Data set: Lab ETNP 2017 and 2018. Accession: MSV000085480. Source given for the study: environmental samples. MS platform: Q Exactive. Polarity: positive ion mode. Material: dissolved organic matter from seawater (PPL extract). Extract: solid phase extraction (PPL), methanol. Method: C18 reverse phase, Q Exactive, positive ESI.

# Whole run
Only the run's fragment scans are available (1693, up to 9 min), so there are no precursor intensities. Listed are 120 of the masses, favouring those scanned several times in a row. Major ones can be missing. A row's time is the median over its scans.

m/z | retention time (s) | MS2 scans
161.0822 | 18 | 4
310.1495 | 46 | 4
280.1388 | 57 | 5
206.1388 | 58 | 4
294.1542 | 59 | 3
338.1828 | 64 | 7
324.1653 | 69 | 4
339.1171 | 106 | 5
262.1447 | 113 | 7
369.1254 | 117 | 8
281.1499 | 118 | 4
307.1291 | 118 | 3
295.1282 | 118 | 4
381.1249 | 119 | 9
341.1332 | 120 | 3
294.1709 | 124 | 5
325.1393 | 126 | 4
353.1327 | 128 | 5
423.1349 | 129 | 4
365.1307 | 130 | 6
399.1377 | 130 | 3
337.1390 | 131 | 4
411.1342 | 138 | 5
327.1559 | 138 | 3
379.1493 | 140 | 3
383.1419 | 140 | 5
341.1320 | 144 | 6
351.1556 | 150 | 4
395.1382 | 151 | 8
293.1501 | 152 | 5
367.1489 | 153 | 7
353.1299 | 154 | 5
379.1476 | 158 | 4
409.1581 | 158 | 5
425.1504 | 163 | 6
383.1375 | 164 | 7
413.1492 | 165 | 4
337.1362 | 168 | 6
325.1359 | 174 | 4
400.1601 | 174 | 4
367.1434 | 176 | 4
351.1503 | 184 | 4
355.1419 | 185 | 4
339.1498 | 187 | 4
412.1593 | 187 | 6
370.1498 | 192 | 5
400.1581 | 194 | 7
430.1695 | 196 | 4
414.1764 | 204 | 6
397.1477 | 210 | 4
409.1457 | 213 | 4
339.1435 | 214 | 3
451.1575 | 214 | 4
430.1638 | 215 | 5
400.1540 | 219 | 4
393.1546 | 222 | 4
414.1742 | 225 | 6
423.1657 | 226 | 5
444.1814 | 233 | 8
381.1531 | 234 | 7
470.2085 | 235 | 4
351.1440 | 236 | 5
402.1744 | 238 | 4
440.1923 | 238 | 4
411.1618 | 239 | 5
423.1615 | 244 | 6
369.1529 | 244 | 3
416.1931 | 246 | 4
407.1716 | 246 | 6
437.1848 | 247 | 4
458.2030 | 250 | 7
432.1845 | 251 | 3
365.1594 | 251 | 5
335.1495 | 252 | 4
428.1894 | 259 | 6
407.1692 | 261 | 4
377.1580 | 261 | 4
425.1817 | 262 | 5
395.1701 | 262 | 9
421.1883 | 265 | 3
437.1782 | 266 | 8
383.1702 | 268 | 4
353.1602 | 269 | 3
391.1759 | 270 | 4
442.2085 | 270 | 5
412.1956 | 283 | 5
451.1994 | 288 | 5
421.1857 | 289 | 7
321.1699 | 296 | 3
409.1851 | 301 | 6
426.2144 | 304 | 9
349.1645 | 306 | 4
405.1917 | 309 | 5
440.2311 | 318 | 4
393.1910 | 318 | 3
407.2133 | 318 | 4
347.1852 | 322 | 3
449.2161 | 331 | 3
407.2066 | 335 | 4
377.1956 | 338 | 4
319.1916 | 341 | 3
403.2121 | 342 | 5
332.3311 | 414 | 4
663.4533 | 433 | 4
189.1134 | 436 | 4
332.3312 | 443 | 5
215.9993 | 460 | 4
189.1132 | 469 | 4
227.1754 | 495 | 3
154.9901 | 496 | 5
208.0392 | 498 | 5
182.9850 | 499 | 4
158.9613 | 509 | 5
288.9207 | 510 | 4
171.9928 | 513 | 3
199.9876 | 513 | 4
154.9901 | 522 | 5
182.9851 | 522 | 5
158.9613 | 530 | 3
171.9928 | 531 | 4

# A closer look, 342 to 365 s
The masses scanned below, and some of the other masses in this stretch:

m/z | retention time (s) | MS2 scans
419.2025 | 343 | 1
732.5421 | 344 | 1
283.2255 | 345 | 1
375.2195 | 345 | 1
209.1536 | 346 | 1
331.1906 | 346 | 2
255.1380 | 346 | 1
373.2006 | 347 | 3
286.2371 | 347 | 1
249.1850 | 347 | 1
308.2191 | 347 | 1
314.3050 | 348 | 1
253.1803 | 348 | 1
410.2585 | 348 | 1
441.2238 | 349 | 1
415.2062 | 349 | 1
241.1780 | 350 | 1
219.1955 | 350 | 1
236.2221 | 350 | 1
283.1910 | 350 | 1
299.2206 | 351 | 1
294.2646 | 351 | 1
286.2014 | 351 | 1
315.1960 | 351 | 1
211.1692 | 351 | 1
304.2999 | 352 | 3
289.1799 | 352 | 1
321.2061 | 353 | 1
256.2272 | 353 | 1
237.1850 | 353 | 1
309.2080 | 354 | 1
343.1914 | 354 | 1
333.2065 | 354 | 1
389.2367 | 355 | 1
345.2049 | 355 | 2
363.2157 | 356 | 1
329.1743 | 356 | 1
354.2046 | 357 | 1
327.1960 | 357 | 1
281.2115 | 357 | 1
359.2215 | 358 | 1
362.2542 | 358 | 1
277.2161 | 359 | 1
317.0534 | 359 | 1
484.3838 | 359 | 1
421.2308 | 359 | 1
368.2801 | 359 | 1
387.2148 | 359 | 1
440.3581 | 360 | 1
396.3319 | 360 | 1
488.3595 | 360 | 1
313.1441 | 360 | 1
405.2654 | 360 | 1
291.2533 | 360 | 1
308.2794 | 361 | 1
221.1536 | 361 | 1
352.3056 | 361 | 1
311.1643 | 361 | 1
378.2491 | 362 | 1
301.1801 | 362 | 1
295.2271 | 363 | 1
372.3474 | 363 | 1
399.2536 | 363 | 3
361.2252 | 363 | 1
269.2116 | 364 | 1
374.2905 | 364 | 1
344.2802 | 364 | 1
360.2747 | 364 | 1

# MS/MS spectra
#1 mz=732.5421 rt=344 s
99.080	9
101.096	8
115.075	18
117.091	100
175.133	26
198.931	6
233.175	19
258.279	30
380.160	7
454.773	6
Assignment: Composition C36H78NO13+; not identified further. (p = 0.97). Class: Organooxygen compounds.
Annotated peaks: m/z 99.080 C6H11O+; m/z 101.096 C6H13O+; m/z 115.075 C6H11O2+; m/z 117.091 C6H13O2+; m/z 175.133 C9H19O3+; m/z 233.175 C12H25O4+; m/z 258.279 C16H36NO+

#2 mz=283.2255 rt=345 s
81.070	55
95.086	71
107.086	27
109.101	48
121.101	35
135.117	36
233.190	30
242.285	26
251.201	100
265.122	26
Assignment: Tentatively the lipid FA 16:2;O methyl ester (C17H30O3, [M+H]+). (p = 0.78).
Annotated peaks: m/z 81.070 C6H9+; m/z 95.086 C7H11+; m/z 107.086 C8H11+; m/z 109.101 C8H13+; m/z 121.101 C9H13+; m/z 135.117 C10H15+; m/z 233.190 C16H25O+; m/z 251.201 C16H27O2+

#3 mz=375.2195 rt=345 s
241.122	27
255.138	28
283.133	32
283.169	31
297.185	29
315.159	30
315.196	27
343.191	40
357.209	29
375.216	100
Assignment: Composition C22H31O5+; not identified further. (p = 1.00).
Annotated peaks: m/z 241.122 C16H17O2+; m/z 255.138 C17H19O2+; m/z 283.169 C19H23O2+; m/z 297.185 C20H25O2+; m/z 315.159 C19H23O4+; m/z 315.196 C20H27O3+; m/z 343.191 C21H27O4+; m/z 375.216 precursor

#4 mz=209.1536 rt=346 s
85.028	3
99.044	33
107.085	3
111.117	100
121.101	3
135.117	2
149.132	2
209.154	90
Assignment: Composition C13H21O2+; not identified further. (p = 1.00).
Annotated peaks: m/z 99.044 C5H7O2+; m/z 111.117 C8H15+; m/z 209.154 precursor

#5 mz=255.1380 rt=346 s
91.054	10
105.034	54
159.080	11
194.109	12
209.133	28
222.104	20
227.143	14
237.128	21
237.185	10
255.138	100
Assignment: Composition C17H19O2+; not identified further. (p = 1.00).
Annotated peaks: m/z 91.054 C7H7+; m/z 105.034 C7H5O+; m/z 159.080 C11H11O+; m/z 194.109 C15H14+•; m/z 209.133 C16H17+; m/z 222.104 C16H14O+•; m/z 227.143 C16H19O+; m/z 237.128 C17H17O+; m/z 255.138 precursor

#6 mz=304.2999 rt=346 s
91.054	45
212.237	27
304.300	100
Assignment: Benzododecinium, CCCCCCCCCCCC[N+](C)(C)Cc1ccccc1 or a close isomer (C21H38N, [M]+). (p = 0.97). Class: Benzene and substituted derivatives.
Annotated peaks: m/z 91.054 C7H7+; m/z 212.237 C14H30N+; m/z 304.300 precursor

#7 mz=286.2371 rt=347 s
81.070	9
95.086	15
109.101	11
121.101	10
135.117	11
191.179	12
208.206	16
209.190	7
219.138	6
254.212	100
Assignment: Ion C16H32NO3+, likely [M+H]+ of C16H31NO3; structure open. (p = 0.99).
Annotated peaks: m/z 81.070 C6H9+; m/z 95.086 C7H11+; m/z 109.101 C8H13+; m/z 121.101 C9H13+; m/z 135.117 C10H15+; m/z 191.179 C14H23+; m/z 208.206 C14H26N+; m/z 209.190 C14H25O+; m/z 254.212 C15H28NO2+

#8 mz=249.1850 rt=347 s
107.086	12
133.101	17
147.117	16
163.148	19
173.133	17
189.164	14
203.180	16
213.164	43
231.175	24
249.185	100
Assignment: Composition C16H25O2+; not identified further. May be an in-source fragment. (p = 1.00).
Annotated peaks: m/z 107.086 C8H11+; m/z 133.101 C10H13+; m/z 147.117 C11H15+; m/z 163.148 C12H19+; m/z 173.133 C13H17+; m/z 189.164 C14H21+; m/z 203.180 C15H23+; m/z 213.164 C16H21+; m/z 231.175 C16H23O+; m/z 249.185 precursor

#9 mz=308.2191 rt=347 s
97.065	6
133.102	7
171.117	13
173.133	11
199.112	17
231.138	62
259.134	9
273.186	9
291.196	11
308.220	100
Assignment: Elutes with scan 7, and the two masses fit one molecule, C16H31NO3, as [M+H]+ there and [M+Na]+ here. The ion is then C16H31NNaO3+.

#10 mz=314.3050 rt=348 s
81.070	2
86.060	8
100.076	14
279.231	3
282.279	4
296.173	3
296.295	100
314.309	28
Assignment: Tentatively the lipid SPB 19:1;O2 (C19H39NO2, [M+H]+). (p = 0.57).
Annotated peaks: m/z 86.060 C4H8NO+; m/z 100.076 C5H10NO+; m/z 282.279 C18H36NO+; m/z 296.295 C19H38NO+; m/z 314.309 precursor

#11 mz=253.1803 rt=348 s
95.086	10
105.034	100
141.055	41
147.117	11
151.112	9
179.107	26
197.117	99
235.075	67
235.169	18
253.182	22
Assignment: Ion C15H25O3+, likely [M+H]+ of C15H24O3; structure open. (p = 0.83).
Annotated peaks: m/z 95.086 C7H11+; m/z 105.034 C7H5O+; m/z 141.055 C7H9O3+; m/z 147.117 C11H15+; m/z 151.112 C10H15O+; m/z 179.107 C11H15O2+; m/z 197.117 C11H17O3+; m/z 235.169 C15H23O2+; m/z 253.182 precursor

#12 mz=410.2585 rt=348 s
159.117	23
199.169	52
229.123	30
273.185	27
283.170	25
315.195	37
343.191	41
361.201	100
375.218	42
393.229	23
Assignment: Low-mass fragments fit 159.117 C12H15+.

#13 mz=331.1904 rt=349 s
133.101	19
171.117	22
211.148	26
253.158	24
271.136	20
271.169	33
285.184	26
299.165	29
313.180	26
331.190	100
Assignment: Composition C20H27O4+; not identified further. (p = 1.00).
Annotated peaks: m/z 133.101 C10H13+; m/z 171.117 C13H15+; m/z 211.148 C16H19+; m/z 253.158 C18H21O+; m/z 271.169 C18H23O2+; m/z 285.184 C19H25O2+; m/z 299.165 C19H23O3+; m/z 313.180 C20H25O3+; m/z 331.190 precursor

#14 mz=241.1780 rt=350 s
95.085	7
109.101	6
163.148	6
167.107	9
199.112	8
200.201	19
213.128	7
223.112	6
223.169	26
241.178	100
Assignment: Low-mass fragments fit 163.148 C12H19+, 109.101 C8H13+, 95.085 C7H11+.

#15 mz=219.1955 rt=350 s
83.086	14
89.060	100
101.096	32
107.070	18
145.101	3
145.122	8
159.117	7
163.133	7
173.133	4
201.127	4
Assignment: [M+H]+ of C12H26O3; a weak lead is 1-[2-(2-butoxyethoxy)ethoxy]butane, CCCCOCCOCCOCCCC or something close to it. (p = 0.51). Class: Organooxygen compounds.
Annotated peaks: m/z 83.086 C6H11+; m/z 101.096 C6H13O+; m/z 107.070 C4H11O3+; m/z 145.122 C8H17O2+; m/z 163.133 C8H19O3+

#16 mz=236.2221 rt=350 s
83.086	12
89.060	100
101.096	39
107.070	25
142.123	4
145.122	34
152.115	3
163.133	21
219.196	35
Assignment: Elutes with scan 15, and together they fit one molecule, C12H26O3, as [M+H]+ there and [M+NH4]+ here. Likely 1-[2-(2-butoxyethoxy)ethoxy]butane, CCCCOCCOCCOCCCC (C12H26O3, [M+NH4]+). (p = 0.80). Class: Organooxygen compounds.
Annotated peaks: m/z 83.086 C6H11+; m/z 101.096 C6H13O+ (*CCOCCCC); m/z 107.070 C4H11O3+; m/z 163.133 C8H19O3+ (*OCCOCCOCCCC); m/z 219.196 C12H27O3+
Structure candidates for C12H26O3 [M+NH4]+, most likely first: 1-[2-(2-butoxyethoxy)ethoxy]butane, CCCCOCCOCCOCCCC 0.80; not listed 0.20

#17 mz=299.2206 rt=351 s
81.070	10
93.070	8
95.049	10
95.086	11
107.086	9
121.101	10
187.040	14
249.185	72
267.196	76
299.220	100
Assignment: Ion C17H31O4+, likely [M+H]+ of C17H30O4; structure open. (p = 0.95).
Annotated peaks: m/z 81.070 C6H9+; m/z 93.070 C7H9+; m/z 95.049 C6H7O+; m/z 95.086 C7H11+; m/z 107.086 C8H11+; m/z 121.101 C9H13+; m/z 249.185 C16H25O2+; m/z 267.196 C16H27O3+; m/z 299.220 precursor

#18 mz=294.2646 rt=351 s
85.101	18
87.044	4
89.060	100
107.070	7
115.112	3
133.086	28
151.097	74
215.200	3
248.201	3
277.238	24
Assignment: Ion C15H36NO4+, likely [M+NH4]+ of C15H32O4; structure open. (p = 0.99). Class: Organooxygen compounds.
Annotated peaks: m/z 85.101 C6H13+; m/z 87.044 C4H7O2+; m/z 107.070 C4H11O3+; m/z 151.097 C6H15O4+; m/z 277.238 C15H33O4+
Structure candidates for C15H32O4 [M+NH4]+, most likely first: 2-[2-(2-nonoxyethoxy)ethoxy]ethanol, CCCCCCCCCOCCOCCOCCO 0.45; 2-[2-[2-(7-methyloctoxy)ethoxy]ethoxy]ethanol, CC(C)CCCCCCOCCOCCOCCO 0.04; not listed 0.51

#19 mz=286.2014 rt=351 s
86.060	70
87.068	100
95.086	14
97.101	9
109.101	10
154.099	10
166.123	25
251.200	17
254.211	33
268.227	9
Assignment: Ion formula probably C15H28NO4+. (p = 0.53).
Annotated peaks: m/z 86.060 C4H8NO+; m/z 95.086 C7H11+; m/z 97.101 C7H13+; m/z 109.101 C8H13+; m/z 166.123 C10H16NO+

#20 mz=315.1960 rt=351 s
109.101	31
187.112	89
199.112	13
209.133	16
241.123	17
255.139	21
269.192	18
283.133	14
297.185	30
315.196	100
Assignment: Composition C20H27O3+; not identified further. (p = 0.99).
Annotated peaks: m/z 109.101 C8H13+; m/z 187.112 C13H15O+; m/z 199.112 C14H15O+; m/z 209.133 C16H17+; m/z 241.123 C16H17O2+; m/z 255.139 C17H19O2+; m/z 297.185 C20H25O2+; m/z 315.196 precursor

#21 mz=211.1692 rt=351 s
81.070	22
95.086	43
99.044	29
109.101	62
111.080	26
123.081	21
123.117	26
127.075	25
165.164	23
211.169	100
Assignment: Ion C13H23O2+, likely [M+H]+ of C13H22O2; structure open. (p = 0.97).
Annotated peaks: m/z 81.070 C6H9+; m/z 95.086 C7H11+; m/z 99.044 C5H7O2+; m/z 109.101 C8H13+; m/z 111.080 C7H11O+; m/z 123.081 C8H11O+; m/z 123.117 C9H15+; m/z 127.075 C7H11O2+; m/z 165.164 C12H21+; m/z 211.169 precursor

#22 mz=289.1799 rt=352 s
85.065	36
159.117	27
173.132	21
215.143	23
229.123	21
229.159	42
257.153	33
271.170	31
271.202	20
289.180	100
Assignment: Composition C18H25O3+; not identified further. (p = 0.99).
Annotated peaks: m/z 85.065 C5H9O+; m/z 159.117 C12H15+; m/z 173.132 C13H17+; m/z 215.143 C15H19O+; m/z 229.123 C15H17O2+; m/z 229.159 C16H21O+; m/z 257.153 C17H21O2+; m/z 271.170 C18H23O2+; m/z 289.180 precursor

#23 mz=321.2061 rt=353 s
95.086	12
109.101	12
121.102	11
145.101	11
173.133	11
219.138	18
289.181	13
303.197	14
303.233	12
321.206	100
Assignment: Composition C19H29O4+; not identified further. (p = 0.99).
Annotated peaks: m/z 95.086 C7H11+; m/z 109.101 C8H13+; m/z 121.102 C9H13+; m/z 145.101 C11H13+; m/z 173.133 C13H17+; m/z 219.138 C14H19O2+; m/z 289.181 C18H25O3+; m/z 303.197 C19H27O3+; m/z 321.206 precursor

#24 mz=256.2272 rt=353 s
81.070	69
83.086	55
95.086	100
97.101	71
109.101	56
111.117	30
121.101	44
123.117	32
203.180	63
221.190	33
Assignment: Composition C15H30NO2+; not identified further. (p = 0.99).
Annotated peaks: m/z 81.070 C6H9+; m/z 83.086 C6H11+; m/z 95.086 C7H11+; m/z 97.101 C7H13+; m/z 109.101 C8H13+; m/z 111.117 C8H15+; m/z 121.101 C9H13+; m/z 123.117 C9H15+; m/z 203.180 C15H23+; m/z 221.190 C15H25O+

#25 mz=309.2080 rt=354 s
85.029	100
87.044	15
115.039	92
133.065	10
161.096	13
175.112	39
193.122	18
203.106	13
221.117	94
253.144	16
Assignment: Ion formula probably C18H29O4+. (p = 0.80).
Annotated peaks: m/z 85.029 C4H5O2+; m/z 87.044 C4H7O2+; m/z 115.039 C5H7O3+; m/z 133.065 C9H9O+; m/z 161.096 C11H13O+; m/z 175.112 C12H15O+; m/z 193.122 C12H17O2+; m/z 221.117 C13H17O3+; m/z 253.144 C14H21O4+

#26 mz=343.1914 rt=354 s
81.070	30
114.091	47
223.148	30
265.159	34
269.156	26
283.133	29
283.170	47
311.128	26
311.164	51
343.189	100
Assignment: Ion formula probably C21H27O4+. (p = 0.84).
Annotated peaks: m/z 81.070 C6H9+; m/z 223.148 C17H19+; m/z 265.159 C19H21O+; m/z 283.133 C18H19O3+; m/z 283.170 C19H23O2+; m/z 311.164 C20H23O3+; m/z 343.189 precursor

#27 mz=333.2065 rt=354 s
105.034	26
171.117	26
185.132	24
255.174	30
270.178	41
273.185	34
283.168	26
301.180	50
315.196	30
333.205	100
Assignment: Composition C20H29O4+; not identified further. (p = 1.00).
Annotated peaks: m/z 105.034 C7H5O+; m/z 171.117 C13H15+; m/z 185.132 C14H17+; m/z 255.174 C18H23O+; m/z 273.185 C18H25O2+; m/z 283.168 C19H23O2+; m/z 301.180 C19H25O3+; m/z 315.196 C20H27O3+; m/z 333.205 precursor

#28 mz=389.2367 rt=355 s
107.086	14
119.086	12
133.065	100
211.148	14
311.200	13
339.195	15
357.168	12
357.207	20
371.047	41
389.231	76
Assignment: Low-mass fragments fit 119.086 C9H11+, 107.086 C8H11+.

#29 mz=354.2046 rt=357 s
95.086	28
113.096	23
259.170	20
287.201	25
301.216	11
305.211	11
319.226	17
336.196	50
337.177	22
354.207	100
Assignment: Ion formula probably C22H28NO3+. This scan alone may not settle the call. (p = 0.81).
Annotated peaks: m/z 95.086 C7H11+; m/z 113.096 C7H13O+; m/z 259.170 C17H23O2+; m/z 287.201 C19H27O2+; m/z 336.196 C22H26NO2+; m/z 354.207 precursor

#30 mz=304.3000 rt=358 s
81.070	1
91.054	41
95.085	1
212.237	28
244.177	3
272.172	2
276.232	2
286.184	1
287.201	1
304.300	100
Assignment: Benzododecinium, CCCCCCCCCCCC[N+](C)(C)Cc1ccccc1 or a close isomer (C21H38N, [M]+). (p = 0.96). Class: Benzene and substituted derivatives.
Annotated peaks: m/z 91.054 C7H7+; m/z 212.237 C14H30N+; m/z 304.300 precursor

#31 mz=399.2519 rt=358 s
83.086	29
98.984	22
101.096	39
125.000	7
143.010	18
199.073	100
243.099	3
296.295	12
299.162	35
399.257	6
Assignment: [M+H]+, C18H39O7P, CCCCOCCOP(=O)(OCCOCCCC)OCCOCCCC, Tri(butoxyethyl)phosphate [level 2]. (Organic phosphoric acids and derivatives).
Annotated peaks: m/z 83.086 C6H11+; m/z 98.984 H4O4P+; m/z 101.096 C6H13O+ (*CCOCCCC); m/z 125.000 C2H6O4P+; m/z 143.010 C2H8O5P+; m/z 199.073 C6H16O5P+; m/z 243.099 C8H20O6P+; m/z 299.162 C12H28O6P+ (*OP(=O)(OCCOCCCC)OCCOCCCC)

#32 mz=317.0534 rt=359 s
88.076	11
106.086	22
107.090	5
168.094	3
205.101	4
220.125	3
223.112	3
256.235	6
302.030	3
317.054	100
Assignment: Low-mass fragments fit 106.086 C4H12NO2+, 88.076 C4H10NO+.

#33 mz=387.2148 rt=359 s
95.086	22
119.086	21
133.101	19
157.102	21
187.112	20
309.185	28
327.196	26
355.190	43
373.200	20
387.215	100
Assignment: Ion formula probably C23H31O5+. This scan alone may not settle the call. (p = 0.80).
Annotated peaks: m/z 95.086 C7H11+; m/z 119.086 C9H11+; m/z 133.101 C10H13+; m/z 157.102 C12H13+; m/z 187.112 C13H15O+; m/z 309.185 C21H25O2+; m/z 327.196 C21H27O3+; m/z 355.190 C22H27O4+; m/z 373.200 C22H29O5+; m/z 387.215 precursor

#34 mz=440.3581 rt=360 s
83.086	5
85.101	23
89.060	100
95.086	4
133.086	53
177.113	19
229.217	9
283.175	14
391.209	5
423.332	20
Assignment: Ion C22H50NO7+, likely [M+NH4]+ of C22H46O7; structure open. (p = 0.97). Class: Organooxygen compounds.
Annotated peaks: m/z 83.086 C6H11+; m/z 85.101 C6H13+; m/z 89.060 C4H9O2+; m/z 95.086 C7H11+; m/z 133.086 C6H13O3+; m/z 177.113 C8H17O4+; m/z 229.217 C14H29O2+; m/z 283.175 C12H27O7+; m/z 423.332 C22H47O7+
Structure candidates for C22H46O7 [M+NH4]+, most likely first: CCCCCCCCCCOCCOCCOCCOCCOCCOCCO 0.44; CC(C)CCCCCCCOCCOCCOCCOCCOCCOCCO 0.05; not listed 0.51

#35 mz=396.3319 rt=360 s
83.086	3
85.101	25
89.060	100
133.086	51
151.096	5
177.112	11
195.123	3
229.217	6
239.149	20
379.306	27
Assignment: [M+NH4]+ of C20H42O6; a weak lead is 2-[2-[2-[2-(2-decoxyethoxy)ethoxy]ethoxy]ethoxy]ethanol, CCCCCCCCCCOCCOCCOCCOCCOCCO or something close to it. (p = 0.51). Class: Organooxygen compounds.
Annotated peaks: m/z 85.101 C6H13+; m/z 89.060 C4H9O2+; m/z 133.086 C6H13O3+; m/z 151.096 C6H15O4+; m/z 177.112 C8H17O4+; m/z 239.149 C10H23O6+; m/z 379.306 C20H43O6+

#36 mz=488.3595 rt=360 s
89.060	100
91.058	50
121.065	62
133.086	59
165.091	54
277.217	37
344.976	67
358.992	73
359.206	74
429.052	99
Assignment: Likely CC(C)(C)CC(C)(C)c1ccc(OCCOCCOCCOCCOCCOCCO)cc1 (C26H46O7, [M+NH4]+). (p = 0.71). Class: Benzene and substituted derivatives. This scan alone may not settle the call.
Annotated peaks: m/z 121.065 C8H9O+; m/z 165.091 C10H13O2+; m/z 359.206 C18H31O7+ (*c1ccc(OCCOCCOCCOCCOCCOCCO)cc1)
Structure candidates for C26H46O7 [M+NH4]+, most likely first: CC(C)(C)CC(C)(C)c1ccc(OCCOCCOCCOCCOCCOCCO)cc1 0.71; not listed 0.29

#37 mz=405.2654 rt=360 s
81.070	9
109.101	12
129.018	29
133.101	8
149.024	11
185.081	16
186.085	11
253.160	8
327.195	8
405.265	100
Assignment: Composition C24H37O5+; not identified further. This scan alone may not settle the call. (p = 0.92).
Annotated peaks: m/z 81.070 C6H9+; m/z 109.101 C8H13+; m/z 129.018 C5H5O4+; m/z 133.101 C10H13+; m/z 149.024 C8H5O3+; m/z 185.081 C9H13O4+; m/z 327.195 C21H27O3+; m/z 405.265 precursor

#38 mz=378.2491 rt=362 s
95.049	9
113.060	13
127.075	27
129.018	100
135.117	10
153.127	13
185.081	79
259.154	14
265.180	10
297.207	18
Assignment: [M+NH4]+ of C18H32O7; a weak lead is Tributyl citrate, CCCCOC(=O)CC(O)(CC(=O)OCCCC)C(=O)OCCCC or something close to it. (p = 0.66).
Annotated peaks: m/z 95.049 C6H7O+; m/z 113.060 C6H9O2+; m/z 127.075 C7H11O2+; m/z 129.018 C5H5O4+; m/z 135.117 C10H15+; m/z 153.127 C10H17O+; m/z 185.081 C9H13O4+; m/z 259.154 C13H23O5+; m/z 265.180 C16H25O3+; m/z 297.207 C17H29O4+

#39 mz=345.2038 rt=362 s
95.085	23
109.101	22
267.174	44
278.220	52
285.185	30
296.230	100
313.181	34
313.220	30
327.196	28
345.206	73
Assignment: Ion formula probably C21H29O4+. This scan alone may not settle the call. (p = 0.90).
Annotated peaks: m/z 95.085 C7H11+; m/z 109.101 C8H13+; m/z 267.174 C19H23O+; m/z 285.185 C19H25O2+; m/z 313.181 C20H25O3+; m/z 327.196 C21H27O3+; m/z 345.206 precursor

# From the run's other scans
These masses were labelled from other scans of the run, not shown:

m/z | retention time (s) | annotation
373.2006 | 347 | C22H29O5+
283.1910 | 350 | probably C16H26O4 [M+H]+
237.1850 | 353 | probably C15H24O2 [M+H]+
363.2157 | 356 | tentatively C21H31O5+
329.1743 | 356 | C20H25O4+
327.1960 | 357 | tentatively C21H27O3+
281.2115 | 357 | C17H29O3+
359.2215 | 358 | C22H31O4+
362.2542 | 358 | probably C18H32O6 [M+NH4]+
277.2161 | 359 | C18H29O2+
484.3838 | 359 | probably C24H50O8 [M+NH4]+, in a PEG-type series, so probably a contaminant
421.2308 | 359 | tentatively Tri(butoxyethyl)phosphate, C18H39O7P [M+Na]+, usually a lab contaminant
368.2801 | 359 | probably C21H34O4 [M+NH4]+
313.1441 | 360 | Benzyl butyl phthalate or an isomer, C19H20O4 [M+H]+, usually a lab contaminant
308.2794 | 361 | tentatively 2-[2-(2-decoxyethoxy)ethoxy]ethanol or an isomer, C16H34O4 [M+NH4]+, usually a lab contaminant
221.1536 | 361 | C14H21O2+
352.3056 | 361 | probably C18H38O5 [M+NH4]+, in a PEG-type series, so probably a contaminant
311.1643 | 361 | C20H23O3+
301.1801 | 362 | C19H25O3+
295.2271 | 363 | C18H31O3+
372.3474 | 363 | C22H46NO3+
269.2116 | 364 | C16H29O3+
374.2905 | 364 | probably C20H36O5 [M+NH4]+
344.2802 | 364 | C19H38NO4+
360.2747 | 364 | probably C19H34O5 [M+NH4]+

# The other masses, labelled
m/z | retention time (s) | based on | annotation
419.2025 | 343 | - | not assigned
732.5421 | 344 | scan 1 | C36H78NO13+
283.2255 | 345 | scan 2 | tentatively FA 16:2;O methyl ester, C17H30O3 [M+H]+
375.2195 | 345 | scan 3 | C22H31O5+
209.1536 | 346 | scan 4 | C13H21O2+
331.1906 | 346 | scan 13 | C20H27O4+
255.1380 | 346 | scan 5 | C17H19O2+
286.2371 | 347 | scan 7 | probably C16H31NO3 [M+H]+
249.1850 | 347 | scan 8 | C16H25O2+
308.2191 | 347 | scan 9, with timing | probably [M+Na]+ of the molecule that gives 286.2371 (C16H31NO3)
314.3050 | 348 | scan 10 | tentatively SPB 19:1;O2, C19H39NO2 [M+H]+
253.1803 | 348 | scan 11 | probably C15H24O3 [M+H]+
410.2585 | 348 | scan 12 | not assigned
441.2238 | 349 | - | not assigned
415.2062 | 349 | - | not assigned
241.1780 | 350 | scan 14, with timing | probably [M+Na]+ of the molecule that gives 236.2221 (likely 1-[2-(2-butoxyethoxy)ethoxy]butane), usually a lab contaminant
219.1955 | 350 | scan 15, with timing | probably [M+H]+ of the molecule that gives 236.2221 (likely 1-[2-(2-butoxyethoxy)ethoxy]butane), usually a lab contaminant
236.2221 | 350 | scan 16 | likely 1-[2-(2-butoxyethoxy)ethoxy]butane, C12H26O3 [M+NH4]+, usually a lab contaminant
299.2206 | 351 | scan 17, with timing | probably C17H30O4 [M+H]+, though it may just be [M+Na]+ of the molecule that gives 294.2646 (C15H32O4)
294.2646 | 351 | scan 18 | probably C15H32O4 [M+NH4]+
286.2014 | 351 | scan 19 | tentatively C15H28NO4+
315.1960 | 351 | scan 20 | C20H27O3+
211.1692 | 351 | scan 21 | probably C13H22O2 [M+H]+
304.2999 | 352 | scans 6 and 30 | Benzododecinium or an isomer, C21H38N [M]+, usually a lab contaminant
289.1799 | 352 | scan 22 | C18H25O3+
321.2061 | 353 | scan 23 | C19H29O4+
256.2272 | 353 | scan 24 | C15H30NO2+
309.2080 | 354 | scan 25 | tentatively C18H29O4+
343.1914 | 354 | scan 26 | tentatively C21H27O4+
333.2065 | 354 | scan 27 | C20H29O4+
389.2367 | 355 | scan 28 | not assigned
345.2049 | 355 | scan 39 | tentatively C21H29O4+
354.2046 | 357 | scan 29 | tentatively C22H28NO3+
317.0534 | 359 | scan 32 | not assigned
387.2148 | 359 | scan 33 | tentatively C23H31O5+
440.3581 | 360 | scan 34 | probably C22H46O7 [M+NH4]+, in a PEG-type series, so probably a contaminant
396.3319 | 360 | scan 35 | tentatively 2-[2-[2-[2-(2-decoxyethoxy)ethoxy]ethoxy]ethoxy]ethanol or an isomer, C20H42O6 [M+NH4]+, usually a lab contaminant
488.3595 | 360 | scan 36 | likely CC(C)(C)CC(C)(C)c1ccc(OCCOCCOCCOCCOCCOCCO)cc1, C26H46O7 [M+NH4]+, usually a lab contaminant
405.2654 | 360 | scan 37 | probably C24H37O5+
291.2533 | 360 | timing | probably [M+H]+ of the molecule that gives 308.2794 (tentatively 2-[2-(2-decoxyethoxy)ethoxy]ethanol or an isomer), usually a lab contaminant
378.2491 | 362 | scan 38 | tentatively Tributyl citrate or an isomer, C18H32O7 [M+NH4]+, usually a lab contaminant
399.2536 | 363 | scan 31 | putatively Tri(butoxyethyl)phosphate, C18H39O7P [M+H]+, usually a lab contaminant
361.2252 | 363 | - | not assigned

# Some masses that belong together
- At 347 s, 2 masses probably come from one molecule, C16H31NO3: 286.2371 [M+H]+ and 308.2191 [M+Na]+.
- At 350 s, 3 masses probably come from one molecule, likely 1-[2-(2-butoxyethoxy)ethoxy]butane (C12H26O3), usually a lab contaminant: 236.2221 [M+NH4]+, 219.1955 [M+H]+ and 241.1780 [M+Na]+.
- At 361 s, 2 masses probably come from one molecule, tentatively 2-[2-(2-decoxyethoxy)ethoxy]ethanol or an isomer (C16H34O4), usually a lab contaminant: 308.2794 [M+NH4]+ and 291.2533 [M+H]+.